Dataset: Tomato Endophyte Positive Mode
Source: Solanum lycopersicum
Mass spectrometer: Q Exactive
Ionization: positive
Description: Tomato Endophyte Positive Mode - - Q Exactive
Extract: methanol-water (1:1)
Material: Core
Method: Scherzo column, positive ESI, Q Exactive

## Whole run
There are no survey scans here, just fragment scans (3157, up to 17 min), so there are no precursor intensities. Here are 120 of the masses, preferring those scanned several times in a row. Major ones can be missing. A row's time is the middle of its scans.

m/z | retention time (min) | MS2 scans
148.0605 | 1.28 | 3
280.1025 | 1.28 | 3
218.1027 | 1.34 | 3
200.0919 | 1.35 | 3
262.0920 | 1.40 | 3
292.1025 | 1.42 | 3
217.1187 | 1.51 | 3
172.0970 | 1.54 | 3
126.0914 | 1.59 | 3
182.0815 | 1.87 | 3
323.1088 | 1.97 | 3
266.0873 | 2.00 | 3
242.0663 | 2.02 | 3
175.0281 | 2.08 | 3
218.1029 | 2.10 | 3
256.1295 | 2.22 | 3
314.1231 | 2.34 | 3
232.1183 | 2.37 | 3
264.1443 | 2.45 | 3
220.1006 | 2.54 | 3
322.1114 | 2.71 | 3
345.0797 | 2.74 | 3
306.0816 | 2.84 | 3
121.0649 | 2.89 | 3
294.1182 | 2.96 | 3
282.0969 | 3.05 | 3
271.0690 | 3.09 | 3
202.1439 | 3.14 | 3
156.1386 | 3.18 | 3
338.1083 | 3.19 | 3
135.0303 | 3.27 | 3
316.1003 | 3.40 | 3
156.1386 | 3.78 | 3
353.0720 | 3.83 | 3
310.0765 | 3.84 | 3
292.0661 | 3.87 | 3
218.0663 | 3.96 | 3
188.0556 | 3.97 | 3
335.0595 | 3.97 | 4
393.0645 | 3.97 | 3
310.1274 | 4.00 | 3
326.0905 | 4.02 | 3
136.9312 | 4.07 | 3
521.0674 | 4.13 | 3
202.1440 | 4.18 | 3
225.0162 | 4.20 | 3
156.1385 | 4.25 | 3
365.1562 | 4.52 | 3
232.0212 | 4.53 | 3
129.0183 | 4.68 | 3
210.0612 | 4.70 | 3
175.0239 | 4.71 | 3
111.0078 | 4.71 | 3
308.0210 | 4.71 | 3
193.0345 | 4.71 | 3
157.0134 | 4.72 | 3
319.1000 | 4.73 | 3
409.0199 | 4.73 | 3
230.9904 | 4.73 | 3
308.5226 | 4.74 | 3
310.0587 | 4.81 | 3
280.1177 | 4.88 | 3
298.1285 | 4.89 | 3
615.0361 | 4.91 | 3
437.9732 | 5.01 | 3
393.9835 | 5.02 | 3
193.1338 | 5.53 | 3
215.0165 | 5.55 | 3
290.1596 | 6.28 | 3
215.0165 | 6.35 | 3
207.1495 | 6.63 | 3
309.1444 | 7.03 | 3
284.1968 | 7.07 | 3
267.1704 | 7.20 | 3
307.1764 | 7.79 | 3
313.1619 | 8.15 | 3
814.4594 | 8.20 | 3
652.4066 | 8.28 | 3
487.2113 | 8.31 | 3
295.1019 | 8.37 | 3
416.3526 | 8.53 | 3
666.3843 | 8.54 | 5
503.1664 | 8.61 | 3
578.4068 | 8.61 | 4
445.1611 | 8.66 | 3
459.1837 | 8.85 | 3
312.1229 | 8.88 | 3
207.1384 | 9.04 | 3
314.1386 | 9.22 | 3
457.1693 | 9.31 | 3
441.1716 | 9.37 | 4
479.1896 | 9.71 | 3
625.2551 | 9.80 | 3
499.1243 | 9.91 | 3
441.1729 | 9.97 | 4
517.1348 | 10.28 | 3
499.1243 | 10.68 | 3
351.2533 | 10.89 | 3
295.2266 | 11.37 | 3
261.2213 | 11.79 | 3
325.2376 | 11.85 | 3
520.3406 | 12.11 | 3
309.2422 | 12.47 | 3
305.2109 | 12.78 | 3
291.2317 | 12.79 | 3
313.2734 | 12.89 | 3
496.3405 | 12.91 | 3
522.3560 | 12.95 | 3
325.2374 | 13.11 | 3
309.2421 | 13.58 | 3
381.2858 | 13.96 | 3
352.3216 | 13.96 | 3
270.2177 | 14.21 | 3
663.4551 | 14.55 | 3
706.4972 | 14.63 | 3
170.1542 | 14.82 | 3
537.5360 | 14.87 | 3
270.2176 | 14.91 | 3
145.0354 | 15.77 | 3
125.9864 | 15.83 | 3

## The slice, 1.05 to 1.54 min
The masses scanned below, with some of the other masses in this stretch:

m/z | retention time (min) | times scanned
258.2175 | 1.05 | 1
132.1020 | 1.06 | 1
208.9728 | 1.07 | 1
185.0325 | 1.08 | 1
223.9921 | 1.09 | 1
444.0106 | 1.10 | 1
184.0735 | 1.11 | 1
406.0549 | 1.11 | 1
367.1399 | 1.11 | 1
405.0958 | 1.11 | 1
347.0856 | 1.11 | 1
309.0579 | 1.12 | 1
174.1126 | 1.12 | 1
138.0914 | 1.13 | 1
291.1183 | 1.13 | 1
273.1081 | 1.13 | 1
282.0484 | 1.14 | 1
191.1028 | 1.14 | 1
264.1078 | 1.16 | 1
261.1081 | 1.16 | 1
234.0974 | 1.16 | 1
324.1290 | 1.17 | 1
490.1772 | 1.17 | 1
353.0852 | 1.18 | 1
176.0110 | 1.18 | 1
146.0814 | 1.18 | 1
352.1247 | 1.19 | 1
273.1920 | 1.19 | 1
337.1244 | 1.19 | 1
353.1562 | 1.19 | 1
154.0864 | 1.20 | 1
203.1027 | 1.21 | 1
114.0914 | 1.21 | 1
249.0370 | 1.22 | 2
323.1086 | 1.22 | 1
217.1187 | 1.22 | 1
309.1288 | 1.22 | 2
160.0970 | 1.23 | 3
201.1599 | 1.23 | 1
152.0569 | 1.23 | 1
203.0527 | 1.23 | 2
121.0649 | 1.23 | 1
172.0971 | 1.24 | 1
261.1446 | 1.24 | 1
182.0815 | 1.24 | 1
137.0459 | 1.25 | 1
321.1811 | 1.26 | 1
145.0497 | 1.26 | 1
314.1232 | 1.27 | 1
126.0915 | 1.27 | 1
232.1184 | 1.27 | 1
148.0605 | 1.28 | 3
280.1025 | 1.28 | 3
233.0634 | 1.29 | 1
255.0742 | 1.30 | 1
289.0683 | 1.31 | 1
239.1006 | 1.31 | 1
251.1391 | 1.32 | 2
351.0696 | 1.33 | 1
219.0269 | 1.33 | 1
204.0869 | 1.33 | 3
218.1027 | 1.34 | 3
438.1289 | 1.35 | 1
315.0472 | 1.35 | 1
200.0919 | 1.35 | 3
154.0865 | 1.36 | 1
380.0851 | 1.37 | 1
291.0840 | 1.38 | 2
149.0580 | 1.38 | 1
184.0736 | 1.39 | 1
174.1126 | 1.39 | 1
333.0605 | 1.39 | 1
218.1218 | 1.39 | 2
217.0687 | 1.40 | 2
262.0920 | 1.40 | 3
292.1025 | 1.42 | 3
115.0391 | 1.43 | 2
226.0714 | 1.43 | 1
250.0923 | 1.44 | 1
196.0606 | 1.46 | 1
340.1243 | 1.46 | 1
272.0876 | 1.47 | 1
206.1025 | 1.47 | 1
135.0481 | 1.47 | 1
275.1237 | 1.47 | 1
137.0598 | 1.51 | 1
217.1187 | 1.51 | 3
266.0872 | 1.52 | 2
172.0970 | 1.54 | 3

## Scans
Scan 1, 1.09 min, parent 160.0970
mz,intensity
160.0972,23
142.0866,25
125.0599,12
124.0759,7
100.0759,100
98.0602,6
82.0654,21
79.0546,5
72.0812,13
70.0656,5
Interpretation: Likely formula C7H13NO3 ([M+H]+, ion C7H14NO3+).
Ranked candidates for C7H13NO3 [M+H]+:
- 5-amino-6-hydroxyhept-6-enoic acid, C=C(O)C(N)CCCC(=O)O 6%
- 3-amino-5-methyl-4-oxohexanoic acid, CC(C)C(=O)C(N)CC(=O)O 5%
- 3-amino-7-oxoheptanoic acid, NC(CCCC=O)CC(=O)O 3%
- other 86%
Fragment ions:
- 70.0656 = C4H8N+ (loss of C3H6O3)
- 72.0812 = C4H10N+ (loss of C3H4O3)
- 79.0546 = C6H7+
- 82.0654 = C5H8N+ (loss of C2H6O3)
- 98.0602 = C5H8NO+ (loss of C2H6O2)
- 100.0759 = C5H10NO+ (loss of C2H4O2)
- 124.0759 = C7H10NO+ (loss of 2 H2O)
- 125.0599 = C7H9O2+ (loss of H2O + NH3)
- 142.0866 = C7H12NO2+ (loss of H2O)
- 160.0972 = C7H14NO3+ (precursor)

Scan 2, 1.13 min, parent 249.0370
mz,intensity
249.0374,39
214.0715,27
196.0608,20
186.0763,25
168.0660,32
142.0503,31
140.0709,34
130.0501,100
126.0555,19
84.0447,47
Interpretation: Ion formula probably C10H10NaO6+. This ion alone may not settle the call. Much of the strong signal is not assigned to this ion.

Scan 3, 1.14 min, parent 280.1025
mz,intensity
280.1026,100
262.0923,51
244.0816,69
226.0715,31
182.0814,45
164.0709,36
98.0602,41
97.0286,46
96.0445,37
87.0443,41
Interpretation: Likely formula C10H17NO8 ([M+H]+, ion C10H18NO8+).
Ranked candidates for C10H17NO8 [M+H]+:
- O=C(O)CCCNC(=O)C1OC(O)C(O)C(O)C1O (in silico) 12%
- other 88%
Fragment ions:
- 87.0443 = C4H7O2+
- 96.0445 = C5H6NO+
- 97.0286 = C5H5O2+
- 98.0602 = C5H8NO+
- 164.0709 = C9H10NO2+
- 182.0814 = C9H12NO3+
- 226.0715 = C10H12NO5+ (loss of 3 H2O)
- 244.0816 = C10H14NO6+ (loss of 2 H2O)
- 262.0923 = C10H16NO7+ (loss of H2O)
- 280.1026 = C10H18NO8+ (precursor)

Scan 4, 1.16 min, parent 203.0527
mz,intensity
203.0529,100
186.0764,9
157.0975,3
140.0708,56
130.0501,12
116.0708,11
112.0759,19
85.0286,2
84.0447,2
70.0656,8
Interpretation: Small ions: 130.0501 C5H8NO3+. No confident formula. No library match.

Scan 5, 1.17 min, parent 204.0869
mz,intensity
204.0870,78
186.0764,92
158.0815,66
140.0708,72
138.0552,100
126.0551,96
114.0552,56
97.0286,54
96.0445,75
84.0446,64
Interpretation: [M+H-H2O]+ of C8H15NO6; best candidate, uncertain: CN(C=O)C1C(O)OC(CO)C(O)C1O.
Ranked candidates for C8H15NO6 [M+H-H2O]+:
- CN(C=O)C1C(O)OC(CO)C(O)C1O 66%
- O=CCNC1C(O)OC(CO)C(O)C1O 7%
- other 27%
Fragment ions:
- 84.0446 = C4H6NO+
- 96.0445 = C5H6NO+
- 97.0286 = C5H5O2+
- 114.0552 = C5H8NO2+ (loss of C3H6O3)
- 126.0551 = C6H8NO2+ (loss of C2H6O3)
- 138.0552 = C7H8NO2+
- 140.0708 = C7H10NO2+ (loss of CH2O2 + H2O)
- 158.0815 = C7H12NO3+ (loss of CH2O2)
- 186.0764 = C8H12NO4+ (loss of H2O)
- 204.0870 = C8H14NO5+ (precursor)

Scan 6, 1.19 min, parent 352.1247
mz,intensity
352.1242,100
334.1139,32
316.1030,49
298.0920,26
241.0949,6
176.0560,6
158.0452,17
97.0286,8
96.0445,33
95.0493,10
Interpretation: Ion formula C13H22NO10+; adduct and structure open.
Fragment ions:
- 95.0493 = C6H7O+
- 96.0445 = C5H6NO+
- 97.0286 = C5H5O2+
- 158.0452 = C6H8NO4+
- 176.0560 = C6H10NO5+
- 241.0949 = C11H15NO5+•
- 298.0920 = C13H16NO7+ (loss of 3 H2O)
- 316.1030 = C13H18NO8+ (loss of 2 H2O)
- 334.1139 = C13H20NO9+ (loss of H2O)
- 352.1242 = C13H22NO10+ (precursor)

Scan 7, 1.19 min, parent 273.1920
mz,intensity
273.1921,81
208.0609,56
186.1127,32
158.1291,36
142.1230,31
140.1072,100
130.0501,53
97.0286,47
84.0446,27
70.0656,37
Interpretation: Ion formula probably C12H25N4O3+.
Fragment ions:
- 70.0656 = C4H8N+
- 84.0446 = C4H6NO+
- 97.0286 = C5H5O2+
- 130.0501 = C5H8NO3+
- 140.1072 = C8H14NO+
- 142.1230 = C8H16NO+
- 158.1291 = C7H16N3O+
- 186.1127 = C9H16NO3+ (loss of C3H9N3)
- 273.1921 = C12H25N4O3+ (precursor)

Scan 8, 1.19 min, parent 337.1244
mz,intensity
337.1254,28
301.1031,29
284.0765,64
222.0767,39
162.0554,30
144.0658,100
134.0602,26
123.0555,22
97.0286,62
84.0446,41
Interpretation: Likely formula C12H20N2O9 ([M+H]+, ion C12H21N2O9+).
Fragment ions:
- 84.0446 = C4H6NO+
- 97.0286 = C5H5O2+
- 123.0555 = C6H7N2O+
- 134.0602 = C8H8NO+
- 144.0658 = C6H10NO3+
- 162.0554 = C9H8NO2+
- 222.0767 = C11H12NO4+
- 284.0765 = C12H14NO7+ (loss of 2 H2O + NH3)
- 301.1031 = C12H17N2O7+ (loss of 2 H2O)
- 337.1254 = C12H21N2O9+ (precursor)

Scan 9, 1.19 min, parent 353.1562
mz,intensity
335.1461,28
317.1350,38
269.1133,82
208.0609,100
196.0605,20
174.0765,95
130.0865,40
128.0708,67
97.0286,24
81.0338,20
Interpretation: Likely formula C13H24N2O9 ([M+H]+, ion C13H25N2O9+). Likely class: Carboxylic acids and derivatives.
Fragment ions:
- 81.0338 = C5H5O+
- 97.0286 = C5H5O2+
- 128.0708 = C6H10NO2+
- 130.0865 = C6H12NO2+
- 174.0765 = C7H12NO4+
- 208.0609 = C10H10NO4+
- 269.1133 = C12H17N2O5+
- 317.1350 = C13H21N2O7+ (loss of 2 H2O)
- 335.1461 = C13H23N2O8+ (loss of H2O)

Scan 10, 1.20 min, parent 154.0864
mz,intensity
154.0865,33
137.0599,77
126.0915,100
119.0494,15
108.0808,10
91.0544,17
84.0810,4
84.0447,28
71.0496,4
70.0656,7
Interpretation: Ion formula C8H12NO2+; adduct and structure open.
Fragment ions:
- 70.0656 = C4H8N+ (loss of C4H4O2)
- 71.0496 = C4H7O+ (loss of C4H5NO)
- 84.0447 = C4H6NO+ (loss of C4H6O)
- 84.0810 = C5H10N+ (loss of C3H2O2)
- 91.0544 = C7H7+ (loss of CH5NO2)
- 108.0808 = C7H10N+ (loss of CH2O2)
- 119.0494 = C8H7O+ (loss of H2O + NH3)
- 126.0915 = C7H12NO+ (loss of CO)
- 137.0599 = C8H9O2+ (loss of NH3)
- 154.0865 = C8H12NO2+ (precursor)

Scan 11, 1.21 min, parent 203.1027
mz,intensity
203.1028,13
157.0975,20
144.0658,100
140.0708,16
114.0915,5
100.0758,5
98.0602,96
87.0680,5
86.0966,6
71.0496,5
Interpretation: Ion formula C8H15N2O4+; adduct and structure open. Likely class: Carboxylic acids and derivatives.
Fragment ions:
- 71.0496 = C4H7O+
- 86.0966 = C5H12N+
- 98.0602 = C5H8NO+
- 100.0758 = C5H10NO+
- 114.0915 = C6H12NO+ (loss of C2H3NO3)
- 140.0708 = C7H10NO2+ (loss of CH5NO2)
- 144.0658 = C6H10NO3+ (loss of C2H5NO)
- 157.0975 = C7H13N2O2+ (loss of CH2O2)
- 203.1028 = C8H15N2O4+ (precursor)

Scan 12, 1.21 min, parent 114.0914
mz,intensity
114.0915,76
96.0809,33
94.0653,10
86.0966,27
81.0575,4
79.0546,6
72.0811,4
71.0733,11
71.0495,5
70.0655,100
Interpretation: Ion formula C6H12NO+; adduct and structure open.
Fragment ions:
- 70.0655 = C4H8N+ (loss of C2H4O)
- 71.0495 = C4H7O+ (loss of C2H5N)
- 72.0811 = C4H10N+ (loss of C2H2O)
- 79.0546 = C6H7+ (loss of H2O + NH3)
- 86.0966 = C5H12N+ (loss of CO)
- 96.0809 = C6H10N+ (loss of H2O)
- 114.0915 = C6H12NO+ (precursor)

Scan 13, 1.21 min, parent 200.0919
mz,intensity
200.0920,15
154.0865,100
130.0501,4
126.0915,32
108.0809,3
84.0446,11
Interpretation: Ion formula C9H14NO4+; adduct and structure open. Likely class: Carboxylic acids and derivatives.
Fragment ions:
- 84.0446 = C4H6NO+
- 126.0915 = C7H12NO+ (loss of C2H2O3)
- 154.0865 = C8H12NO2+ (loss of CH2O2)
- 200.0920 = C9H14NO4+ (precursor)

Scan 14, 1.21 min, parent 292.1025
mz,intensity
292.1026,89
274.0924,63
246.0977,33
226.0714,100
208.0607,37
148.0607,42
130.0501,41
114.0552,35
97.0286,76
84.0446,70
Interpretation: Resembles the [M+H]+ spectrum of a known compound (O=CC(NC(CCC(=O)O)C(=O)O)C(O)C(O)C(O)CO, m/z 310.1133); the precursor differs by -H2O. Ion formula C11H18NO8+. Suggests water lost: an anhydro form, or an in-source dehydration ion of the same compound. The scaffold is a hypothesis.
Fragment ions:
- 84.0446 = C4H6NO+
- 97.0286 = C5H5O2+
- 114.0552 = C5H8NO2+
- 130.0501 = C5H8NO3+
- 148.0607 = C5H10NO4+
- 208.0607 = C10H10NO4+
- 226.0714 = C10H12NO5+
- 246.0977 = C10H16NO6+ (loss of CH2O2)
- 274.0924 = C11H16NO7+ (loss of H2O)
- 292.1026 = C11H18NO8+ (precursor)

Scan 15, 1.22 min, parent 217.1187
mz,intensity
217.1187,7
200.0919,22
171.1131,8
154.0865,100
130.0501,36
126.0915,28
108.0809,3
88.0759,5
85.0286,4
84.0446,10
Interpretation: Likely formula C9H16N2O4 ([M+H]+, ion C9H17N2O4+). Likely class: Carboxylic acids and derivatives.
Ranked candidates for C9H16N2O4 [M+H]+:
- CC(=O)C(C)NC(CCC(N)=O)C(=O)O (in silico) 15%
- 5-amino-2-morpholin-4-yl-5-oxopentanoic acid, NC(=O)CCC(C(=O)O)N1CCOCC1 13%
- other 72%
Fragment ions:
- 84.0446 = C4H6NO+
- 85.0286 = C4H5O2+
- 88.0759 = C4H10NO+
- 126.0915 = C7H12NO+ (loss of C2H5NO3)
- 130.0501 = C5H8NO3+ (loss of C4H9NO)
- 154.0865 = C8H12NO2+ (loss of CH5NO2)
- 171.1131 = C8H15N2O2+ (loss of CH2O2)
- 200.0919 = C9H14NO4+ (loss of NH3)
- 217.1187 = C9H17N2O4+ (precursor)

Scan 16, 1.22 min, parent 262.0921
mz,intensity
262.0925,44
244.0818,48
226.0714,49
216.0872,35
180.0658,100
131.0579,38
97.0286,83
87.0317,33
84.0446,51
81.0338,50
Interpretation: Ion formula C10H16NO7+; adduct and structure open.
Fragment ions:
- 81.0338 = C5H5O+
- 84.0446 = C4H6NO+
- 97.0286 = C5H5O2+
- 180.0658 = C9H10NO3+
- 216.0872 = C9H14NO5+ (loss of CH2O2)
- 226.0714 = C10H12NO5+ (loss of 2 H2O)
- 244.0818 = C10H14NO6+ (loss of H2O)
- 262.0925 = C10H16NO7+ (precursor)

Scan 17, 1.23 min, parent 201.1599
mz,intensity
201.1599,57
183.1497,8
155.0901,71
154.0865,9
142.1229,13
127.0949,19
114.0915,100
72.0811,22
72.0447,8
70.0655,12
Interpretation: Likely formula C10H20N2O2 ([M+H]+, ion C10H21N2O2+).
Fragment ions:
- 70.0655 = C4H8N+
- 72.0447 = C3H6NO+
- 72.0811 = C4H10N+
- 114.0915 = C6H12NO+ (loss of C4H9NO)
- 142.1229 = C8H16NO+ (loss of C2H5NO)
- 183.1497 = C10H19N2O+ (loss of H2O)
- 201.1599 = C10H21N2O2+ (precursor)

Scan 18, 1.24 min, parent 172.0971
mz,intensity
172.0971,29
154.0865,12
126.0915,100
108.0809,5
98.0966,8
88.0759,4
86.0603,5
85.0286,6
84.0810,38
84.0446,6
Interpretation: Ion formula C8H14NO3+; adduct and structure open. May be an in-source fragment.
Fragment ions:
- 84.0446 = C4H6NO+ (loss of C4H8O2)
- 84.0810 = C5H10N+ (loss of C3H4O3)
- 85.0286 = C4H5O2+ (loss of C4H9NO)
- 86.0603 = C4H8NO+ (loss of C4H6O2)
- 98.0966 = C6H12N+ (loss of C2H2O3)
- 108.0809 = C7H10N+ (loss of CH2O2 + H2O)
- 126.0915 = C7H12NO+ (loss of CH2O2)
- 154.0865 = C8H12NO2+ (loss of H2O)
- 172.0971 = C8H14NO3+ (precursor)

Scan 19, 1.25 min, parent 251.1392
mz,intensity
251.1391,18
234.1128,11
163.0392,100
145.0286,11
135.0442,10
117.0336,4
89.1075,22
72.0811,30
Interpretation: Level 2: Caffeoyl putrescin | C13H18N2O3 | [M+H]+ | NCCCCNC(=O)C=Cc1ccc(O)c(O)c1. (Phenylpropanoids and polyketides / Cinnamic acids and derivatives).
Fragment ions:
- 72.0811 = C4H10N+ from *CCCCN
- 89.1075 = C4H13N2+ from *NCCCCN
- 117.0336 = C8H5O+
- 135.0442 = C8H7O2+ from *C=Cc1ccc(O)c(O)c1
- 163.0392 = C9H7O3+ caffeoyl acylium
- 234.1128 = C13H16NO3+ (loss of NH3)
- 251.1391 = C13H19N2O3+ (precursor)

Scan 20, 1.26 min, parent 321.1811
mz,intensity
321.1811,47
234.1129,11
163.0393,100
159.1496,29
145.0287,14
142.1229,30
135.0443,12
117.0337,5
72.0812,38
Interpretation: Ion formula C17H25N2O4+; adduct and structure open. Likely class: Cinnamic acids and derivatives.
Fragment ions:
- 72.0812 = C4H10N+
- 117.0337 = C8H5O+
- 135.0443 = C8H7O2+
- 142.1229 = C8H16NO+
- 145.0287 = C9H5O2+
- 159.1496 = C8H19N2O+
- 163.0393 = C9H7O3+
- 234.1129 = C13H16NO3+ (loss of C4H9NO)
- 321.1811 = C17H25N2O4+ (precursor)

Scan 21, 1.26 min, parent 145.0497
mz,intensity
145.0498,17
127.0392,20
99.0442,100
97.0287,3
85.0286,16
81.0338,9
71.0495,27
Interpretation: Ion formula C6H9O4+; adduct and structure open.
Fragment ions:
- 71.0495 = C4H7O+ (loss of C2H2O3)
- 81.0338 = C5H5O+ (loss of CH2O2 + H2O)
- 85.0286 = C4H5O2+ (loss of C2H4O2)
- 99.0442 = C5H7O2+ (loss of CH2O2)
- 127.0392 = C6H7O3+ (loss of H2O)
- 145.0498 = C6H9O4+ (precursor)

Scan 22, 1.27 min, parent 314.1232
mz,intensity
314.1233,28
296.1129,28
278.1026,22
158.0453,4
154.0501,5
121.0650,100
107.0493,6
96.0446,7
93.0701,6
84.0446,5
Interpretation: Likely formula C14H19NO7 ([M+H]+, ion C14H20NO7+).
Fragment ions:
- 84.0446 = C4H6NO+
- 93.0701 = C7H9+
- 96.0446 = C5H6NO+
- 107.0493 = C7H7O+
- 121.0650 = C8H9O+
- 154.0501 = C7H8NO3+
- 278.1026 = C14H16NO5+ (loss of 2 H2O)
- 296.1129 = C14H18NO6+ (loss of H2O)
- 314.1233 = C14H20NO7+ (precursor)

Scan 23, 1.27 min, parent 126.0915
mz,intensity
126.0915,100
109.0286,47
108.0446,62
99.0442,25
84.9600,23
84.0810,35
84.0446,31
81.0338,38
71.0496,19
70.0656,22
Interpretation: Likely formula C7H11NO ([M+H]+, ion C7H12NO+).
Ranked candidates for C7H11NO [M+H]+:
- 2-Ethyl-4,5-dimethyloxazole, CCc1nc(C)c(C)o1 6%
- 6-Acetyl-2,3,4,5-tetrahydropyridine, CC(=O)C1=NCCCC1 5%
- 3-imino-5-methylhex-4-en-2-one, CC(=O)C(=N)C=C(C)C 5%
- 6-ethyl-3,5-dihydro-2H-pyridin-4-one, CCC1=NCCC(=O)C1 4%
- 5-imino-4-methylhex-3-en-2-one, CC(=N)C(C)=CC(C)=O 3%
- other 77%
Fragment ions:
- 70.0656 = C4H8N+ (loss of C3H4O)
- 71.0496 = C4H7O+ (loss of C3H5N)
- 81.0338 = C5H5O+ (loss of C2H7N)
- 84.0446 = C4H6NO+ (loss of C3H6)
- 84.0810 = C5H10N+ (loss of C2H2O)
- 126.0915 = C7H12NO+ (precursor)

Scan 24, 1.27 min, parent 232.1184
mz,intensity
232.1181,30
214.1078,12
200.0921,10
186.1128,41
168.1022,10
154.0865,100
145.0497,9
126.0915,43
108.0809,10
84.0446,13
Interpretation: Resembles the [M+H]+ spectrum of Glutamic acid gamma methyl ester (COC(=O)CCC(N)C(=O)O, m/z 162.0761); the precursor differs by +C4H6O. That gives C10H17NO5 ([M+H]+). The scaffold is a hypothesis.
Fragment ions:
- 84.0446 = C4H6NO+
- 126.0915 = C7H12NO+
- 145.0497 = C6H9O4+ (loss of C4H9NO)
- 154.0865 = C8H12NO2+ (loss of C2H6O3)
- 168.1022 = C9H14NO2+ (loss of CH2O2 + H2O)
- 186.1128 = C9H16NO3+ (loss of CH2O2)
- 200.0921 = C9H14NO4+ (loss of CH4O)
- 214.1078 = C10H16NO4+ (loss of H2O)
- 232.1181 = C10H18NO5+ (precursor)

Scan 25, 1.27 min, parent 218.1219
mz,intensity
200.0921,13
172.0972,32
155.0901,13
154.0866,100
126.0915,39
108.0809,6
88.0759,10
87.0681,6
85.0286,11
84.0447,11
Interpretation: Likely formula C9H16N2O4 ([M+H]+, ion C9H17N2O4+). Likely class: Carboxylic acids and derivatives. The selected precursor is its M+1 isotope peak.

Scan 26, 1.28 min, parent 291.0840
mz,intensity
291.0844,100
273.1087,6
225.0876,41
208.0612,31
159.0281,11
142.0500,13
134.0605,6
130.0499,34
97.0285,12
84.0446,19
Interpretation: Small ions: 142.0500 C6H8NO3+, 130.0499 C5H8NO3+, 97.0285 C5H5O2+, 84.0446 C4H6NO+. Commonly read as 84.0446 (glutamate or glutamine fragment), though other structures fit. No confident formula. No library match.

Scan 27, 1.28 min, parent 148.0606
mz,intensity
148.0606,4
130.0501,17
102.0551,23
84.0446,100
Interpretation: [M+H]+ of C5H9NO4: glutamic acid, NC(CCC(=O)O)C(=O)O. Likely class: Carboxylic acids and derivatives.
Ranked candidates for C5H9NO4 [M+H]+:
- glutamic acid, NC(CCC(=O)O)C(=O)O 94%
- other 6%
Fragment ions:
- 84.0446 = C4H6NO+ (loss of CH2O2 + H2O)
- 102.0551 = C4H8NO2+ (loss of CH2O2)
- 130.0501 = C5H8NO3+ (loss of H2O)
- 148.0606 = C5H10NO4+ (precursor)

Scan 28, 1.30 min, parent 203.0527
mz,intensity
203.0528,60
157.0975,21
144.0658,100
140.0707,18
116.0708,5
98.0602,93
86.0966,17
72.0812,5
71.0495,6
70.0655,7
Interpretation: Small ions: 98.0602 C5H8NO+, 71.0495 C4H7O+. No confident formula. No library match.

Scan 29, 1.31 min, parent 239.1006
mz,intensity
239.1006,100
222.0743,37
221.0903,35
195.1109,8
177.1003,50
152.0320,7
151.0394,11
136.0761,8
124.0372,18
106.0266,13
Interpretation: Likely formula C9H16N2O4 ([M+Na]+, ion C9H16N2NaO4+). Likely class: Carboxylic acids and derivatives.
Fragment ions:
- 106.0266 = C4H5NNaO+
- 124.0372 = C4H7NNaO2+
- 136.0761 = C8H10NO+
- 151.0394 = C8H7O3+
- 152.0320 = C5H7NNaO3+ (loss of C4H9NO)
- 177.1003 = C8H14N2NaO+ (loss of CH2O3)
- 195.1109 = C8H16N2NaO2+ (loss of CO2)
- 221.0903 = C9H14N2NaO3+ (loss of H2O)
- 222.0743 = C9H13NNaO4+ (loss of NH3)
- 239.1006 = C9H16N2NaO4+ (precursor)

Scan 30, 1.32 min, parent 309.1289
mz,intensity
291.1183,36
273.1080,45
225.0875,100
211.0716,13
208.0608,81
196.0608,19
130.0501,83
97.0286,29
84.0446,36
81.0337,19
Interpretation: Likely formula C11H20N2O8 ([M+H]+, ion C11H21N2O8+). Likely class: Carboxylic acids and derivatives.
Ranked candidates for C11H20N2O8 [M+H]+:
- NC(=O)CCC(NCC(=O)C(O)C(O)C(O)CO)C(=O)O 45%
- NC(=O)CCC(NC(C=O)C(O)C(O)C(O)CO)C(=O)O (in silico) 3%
- other 52%
Fragment ions:
- 81.0337 = C5H5O+
- 84.0446 = C4H6NO+
- 97.0286 = C5H5O2+
- 130.0501 = C5H8NO3+
- 196.0608 = C9H10NO4+
- 208.0608 = C10H10NO4+
- 211.0716 = C9H11N2O4+
- 225.0875 = C10H13N2O4+
- 273.1080 = C11H17N2O6+ (loss of 2 H2O)
- 291.1183 = C11H19N2O7+ (loss of H2O)

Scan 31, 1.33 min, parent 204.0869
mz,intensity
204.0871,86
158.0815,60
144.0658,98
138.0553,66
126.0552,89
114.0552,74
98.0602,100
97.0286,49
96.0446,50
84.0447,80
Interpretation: Ion formula C8H14NO5+; adduct and structure open.
Fragment ions:
- 84.0447 = C4H6NO+
- 96.0446 = C5H6NO+
- 97.0286 = C5H5O2+
- 98.0602 = C5H8NO+
- 114.0552 = C5H8NO2+ (loss of C3H6O3)
- 126.0552 = C6H8NO2+ (loss of C2H6O3)
- 138.0553 = C7H8NO2+
- 144.0658 = C6H10NO3+ (loss of C2H4O2)
- 158.0815 = C7H12NO3+ (loss of CH2O2)
- 204.0871 = C8H14NO5+ (precursor)

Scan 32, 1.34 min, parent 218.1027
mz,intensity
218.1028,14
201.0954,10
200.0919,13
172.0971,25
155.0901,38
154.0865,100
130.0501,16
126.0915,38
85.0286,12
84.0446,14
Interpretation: Likely formula C9H15NO5 ([M+H]+, ion C9H16NO5+). Likely class: Carboxylic acids and derivatives.
Ranked candidates for C9H15NO5 [M+H]+:
- CC(=O)C(C)NC(CCC(=O)O)C(=O)O (in silico) 18%
- other 82%
Fragment ions:
- 84.0446 = C4H6NO+
- 85.0286 = C4H5O2+
- 126.0915 = C7H12NO+ (loss of C2H4O4)
- 130.0501 = C5H8NO3+ (loss of C4H8O2)
- 154.0865 = C8H12NO2+ (loss of CH2O2 + H2O)
- 172.0971 = C8H14NO3+ (loss of CH2O2)
- 200.0919 = C9H14NO4+ (loss of H2O)
- 218.1028 = C9H16NO5+ (precursor)

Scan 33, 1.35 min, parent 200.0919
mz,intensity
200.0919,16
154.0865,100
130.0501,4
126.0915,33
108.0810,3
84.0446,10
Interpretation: Appears at about the same time as scan 32, and together they fit one molecule, C9H15NO5, as [M+H]+ there and [M+H-H2O]+ here. That would make the ion C9H14NO4+.
Fragment ions:
- 84.0446 = C4H6NO+
- 126.0915 = C7H12NO+ (loss of C2H2O3)
- 130.0501 = C5H8NO3+ (loss of C4H6O)
- 154.0865 = C8H12NO2+ (loss of CH2O2)
- 200.0919 = C9H14NO4+ (precursor)

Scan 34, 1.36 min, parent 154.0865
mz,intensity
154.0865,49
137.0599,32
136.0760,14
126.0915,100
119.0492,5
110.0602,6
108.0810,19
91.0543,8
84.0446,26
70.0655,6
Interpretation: Ion formula C8H12NO2+; adduct and structure open. A better scan would help confirm this.
Fragment ions:
- 70.0655 = C4H8N+ (loss of C4H4O2)
- 84.0446 = C4H6NO+ (loss of C4H6O)
- 91.0543 = C7H7+ (loss of CH5NO2)
- 108.0810 = C7H10N+ (loss of CH2O2)
- 110.0602 = C6H8NO+ (loss of C2H4O)
- 119.0492 = C8H7O+ (loss of H2O + NH3)
- 126.0915 = C7H12NO+ (loss of CO)
- 136.0760 = C8H10NO+ (loss of H2O)
- 137.0599 = C8H9O2+ (loss of NH3)
- 154.0865 = C8H12NO2+ (precursor)

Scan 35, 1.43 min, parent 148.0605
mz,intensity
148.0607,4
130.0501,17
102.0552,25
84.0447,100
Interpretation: [M+H]+ of C5H9NO4: glutamic acid, NC(CCC(=O)O)C(=O)O. Likely class: Carboxylic acids and derivatives.
Ranked candidates for C5H9NO4 [M+H]+:
- glutamic acid, NC(CCC(=O)O)C(=O)O 94%
- other 6%
Fragment ions:
- 84.0447 = C4H6NO+ (loss of CH2O2 + H2O)
- 102.0552 = C4H8NO2+ (loss of CH2O2)
- 130.0501 = C5H8NO3+ (loss of H2O)
- 148.0607 = C5H10NO4+ (precursor)

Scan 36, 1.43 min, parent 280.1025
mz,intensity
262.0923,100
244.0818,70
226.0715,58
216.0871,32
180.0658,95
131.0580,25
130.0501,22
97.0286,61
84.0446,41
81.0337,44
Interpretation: Likely formula C10H17NO8 ([M+H]+, ion C10H18NO8+). Likely class: Carboxylic acids and derivatives.
Ranked candidates for C10H17NO8 [M+H]+:
- O=C(O)CCC(NCC1(O)OCC(O)C1O)C(=O)O (in silico) 7%
- O=C(O)CCC(NCC(=O)C(O)C(O)CO)C(=O)O (in silico) 4%
- NC(CCC(=O)O)C(=O)OCC1OC(O)C(O)C1O 4%
- other 85%
Fragment ions:
- 81.0337 = C5H5O+
- 84.0446 = C4H6NO+
- 97.0286 = C5H5O2+
- 130.0501 = C5H8NO3+
- 180.0658 = C9H10NO3+
- 216.0871 = C9H14NO5+ (loss of CH2O2 + H2O)
- 226.0715 = C10H12NO5+ (loss of 3 H2O)
- 244.0818 = C10H14NO6+ (loss of 2 H2O)
- 262.0923 = C10H16NO7+ (loss of H2O)

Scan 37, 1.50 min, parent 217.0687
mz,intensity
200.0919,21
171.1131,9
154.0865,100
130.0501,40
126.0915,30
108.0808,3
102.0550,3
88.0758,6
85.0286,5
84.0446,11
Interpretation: Ion formula probably C7H14NaO6+. A better scan would help confirm this. Much of the strong signal is not assigned to this ion.

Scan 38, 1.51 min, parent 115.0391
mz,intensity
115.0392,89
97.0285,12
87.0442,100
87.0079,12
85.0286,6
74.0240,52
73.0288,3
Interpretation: Likely formula C5H6O3 ([M+H]+, ion C5H7O3+).
Ranked candidates for C5H6O3 [M+H]+:
- 2,3-dihydro-1,4-dioxepin-5-one, O=C1C=COCCO1 13%
- 2H-pyran-4,5-diol, OC1=CCOC=C1O 3%
- other 84%
Fragment ions:
- 85.0286 = C4H5O2+ (loss of CH2O)
- 87.0079 = C3H3O3+ (loss of C2H4)
- 87.0442 = C4H7O2+ (loss of CO)
- 97.0285 = C5H5O2+ (loss of H2O)
- 115.0392 = C5H7O3+ (precursor)

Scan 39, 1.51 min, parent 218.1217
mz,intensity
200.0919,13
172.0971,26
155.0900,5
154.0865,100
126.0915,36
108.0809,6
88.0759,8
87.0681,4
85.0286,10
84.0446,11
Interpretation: Likely formula C9H16N2O4 ([M+H]+, ion C9H17N2O4+). The selected precursor is its M+1 isotope peak.

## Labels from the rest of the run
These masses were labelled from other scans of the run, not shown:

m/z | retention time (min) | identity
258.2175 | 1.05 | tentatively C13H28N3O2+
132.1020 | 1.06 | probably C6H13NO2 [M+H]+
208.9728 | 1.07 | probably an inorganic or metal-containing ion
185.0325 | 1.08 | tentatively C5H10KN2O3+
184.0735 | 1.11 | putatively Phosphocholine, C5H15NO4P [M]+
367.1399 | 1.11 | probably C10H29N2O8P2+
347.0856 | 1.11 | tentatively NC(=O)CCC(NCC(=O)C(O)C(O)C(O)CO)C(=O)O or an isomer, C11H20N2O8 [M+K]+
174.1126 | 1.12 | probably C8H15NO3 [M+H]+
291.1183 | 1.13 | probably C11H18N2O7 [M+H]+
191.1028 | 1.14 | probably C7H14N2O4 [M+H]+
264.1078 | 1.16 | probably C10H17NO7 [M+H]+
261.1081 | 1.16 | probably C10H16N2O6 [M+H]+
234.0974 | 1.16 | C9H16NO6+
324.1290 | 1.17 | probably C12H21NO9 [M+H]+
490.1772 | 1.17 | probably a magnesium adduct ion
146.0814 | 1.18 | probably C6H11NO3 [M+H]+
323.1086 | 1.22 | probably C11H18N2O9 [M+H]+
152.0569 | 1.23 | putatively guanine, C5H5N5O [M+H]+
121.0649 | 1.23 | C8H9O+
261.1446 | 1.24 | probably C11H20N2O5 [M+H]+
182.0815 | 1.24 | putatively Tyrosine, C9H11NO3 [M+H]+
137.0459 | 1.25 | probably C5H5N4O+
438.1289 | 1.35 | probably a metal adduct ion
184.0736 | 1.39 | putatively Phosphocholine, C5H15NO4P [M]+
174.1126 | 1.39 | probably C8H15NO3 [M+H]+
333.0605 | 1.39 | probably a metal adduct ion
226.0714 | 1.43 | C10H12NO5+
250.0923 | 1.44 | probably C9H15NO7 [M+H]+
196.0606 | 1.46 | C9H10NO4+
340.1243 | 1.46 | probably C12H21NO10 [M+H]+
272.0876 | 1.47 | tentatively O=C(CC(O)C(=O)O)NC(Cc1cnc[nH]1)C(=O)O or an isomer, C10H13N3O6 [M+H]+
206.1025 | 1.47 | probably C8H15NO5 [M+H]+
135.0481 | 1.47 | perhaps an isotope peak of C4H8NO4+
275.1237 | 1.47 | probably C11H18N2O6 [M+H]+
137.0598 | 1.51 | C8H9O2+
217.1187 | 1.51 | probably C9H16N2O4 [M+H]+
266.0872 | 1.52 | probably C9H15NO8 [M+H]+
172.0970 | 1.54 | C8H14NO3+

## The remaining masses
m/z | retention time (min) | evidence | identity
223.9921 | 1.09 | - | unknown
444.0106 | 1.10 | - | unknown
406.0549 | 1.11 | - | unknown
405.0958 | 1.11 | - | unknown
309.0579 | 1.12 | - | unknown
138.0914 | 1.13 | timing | probably [M+H-2H2O]+ of the molecule that gives 174.1126 (C8H15NO3)
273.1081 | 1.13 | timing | probably [M+H-H2O]+ of the molecule that gives 291.1183 (C11H18N2O7)
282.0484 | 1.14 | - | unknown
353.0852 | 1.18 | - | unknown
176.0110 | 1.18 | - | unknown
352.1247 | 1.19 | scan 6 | C13H22NO10+
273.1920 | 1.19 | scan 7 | tentatively C12H25N4O3+
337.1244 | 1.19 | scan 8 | probably C12H20N2O9 [M+H]+
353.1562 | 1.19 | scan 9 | probably C13H24N2O9 [M+H]+
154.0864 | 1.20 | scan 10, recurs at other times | C8H12NO2+ (perhaps background, or a peak's tail)
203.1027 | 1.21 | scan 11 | C8H15N2O4+
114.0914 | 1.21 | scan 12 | C6H12NO+
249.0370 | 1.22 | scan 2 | tentatively C10H10NaO6+ (the spectrum may be mixed)
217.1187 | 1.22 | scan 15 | probably C9H16N2O4 [M+H]+
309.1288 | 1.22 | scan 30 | probably C11H20N2O8 [M+H]+
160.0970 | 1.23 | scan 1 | probably C7H13NO3 [M+H]+
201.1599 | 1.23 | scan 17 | probably C10H20N2O2 [M+H]+
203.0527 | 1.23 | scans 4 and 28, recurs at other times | unknown (perhaps background, or a peak's tail)
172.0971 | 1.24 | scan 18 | C8H14NO3+
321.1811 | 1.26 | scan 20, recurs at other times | C17H25N2O4+ (perhaps background, or a peak's tail)
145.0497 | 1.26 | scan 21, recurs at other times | C6H9O4+ (perhaps background, or a peak's tail)
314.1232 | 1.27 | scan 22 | probably C14H19NO7 [M+H]+
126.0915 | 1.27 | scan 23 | probably C7H11NO [M+H]+
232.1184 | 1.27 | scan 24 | probably C10H17NO5 [M+H]+
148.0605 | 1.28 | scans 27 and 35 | glutamic acid, C5H9NO4 [M+H]+
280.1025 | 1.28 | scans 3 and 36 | probably C10H17NO8 [M+H]+
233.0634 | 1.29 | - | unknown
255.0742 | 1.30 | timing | probably [M+K]+ of the molecule that gives 217.1187 (C9H16N2O4)
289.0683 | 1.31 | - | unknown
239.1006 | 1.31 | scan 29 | probably C9H16N2O4 [M+Na]+
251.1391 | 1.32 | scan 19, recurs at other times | putatively Caffeoyl putrescin, C13H18N2O3 [M+H]+ (perhaps background, or a peak's tail)
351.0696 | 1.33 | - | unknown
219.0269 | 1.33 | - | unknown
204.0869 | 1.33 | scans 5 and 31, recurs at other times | tentatively CN(C=O)C1C(O)OC(CO)C(O)C1O, C8H15NO6 [M+H-H2O]+ (perhaps background, or a peak's tail)
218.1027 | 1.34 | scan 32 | probably C9H15NO5 [M+H]+
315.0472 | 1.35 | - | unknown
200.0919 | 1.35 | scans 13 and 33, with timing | probably [M+H-H2O]+ of the molecule that gives 218.1027 (C9H15NO5)
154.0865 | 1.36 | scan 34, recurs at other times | probably C8H12NO2+ (perhaps background, or a peak's tail)
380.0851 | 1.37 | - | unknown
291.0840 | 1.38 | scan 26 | unknown
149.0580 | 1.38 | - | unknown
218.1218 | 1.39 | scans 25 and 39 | perhaps an isotope peak of C9H17N2O4+
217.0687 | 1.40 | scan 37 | tentatively C7H14NaO6+ (the spectrum may be mixed)
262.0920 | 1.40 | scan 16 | C10H16NO7+
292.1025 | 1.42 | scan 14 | C11H18NO8+
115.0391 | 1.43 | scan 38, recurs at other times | probably C5H6O3 [M+H]+ (perhaps background, or a peak's tail)

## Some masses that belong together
- At 1.12 min, 2 masses probably come from one molecule, C8H15NO3: 174.1126 [M+H]+ and 138.0914 [M+H-2H2O]+.
- At 1.13 min, 2 masses probably come from one molecule, C11H18N2O7: 291.1183 [M+H]+ and 273.1081 [M+H-H2O]+.
- At 1.22 min, 2 masses probably come from one molecule, C9H16N2O4: 217.1187 [M+H]+ and 255.0742 [M+K]+.
- At 1.34 min, 2 masses probably come from one molecule, C9H15NO5: 218.1027 [M+H]+ and 200.0919 [M+H-H2O]+.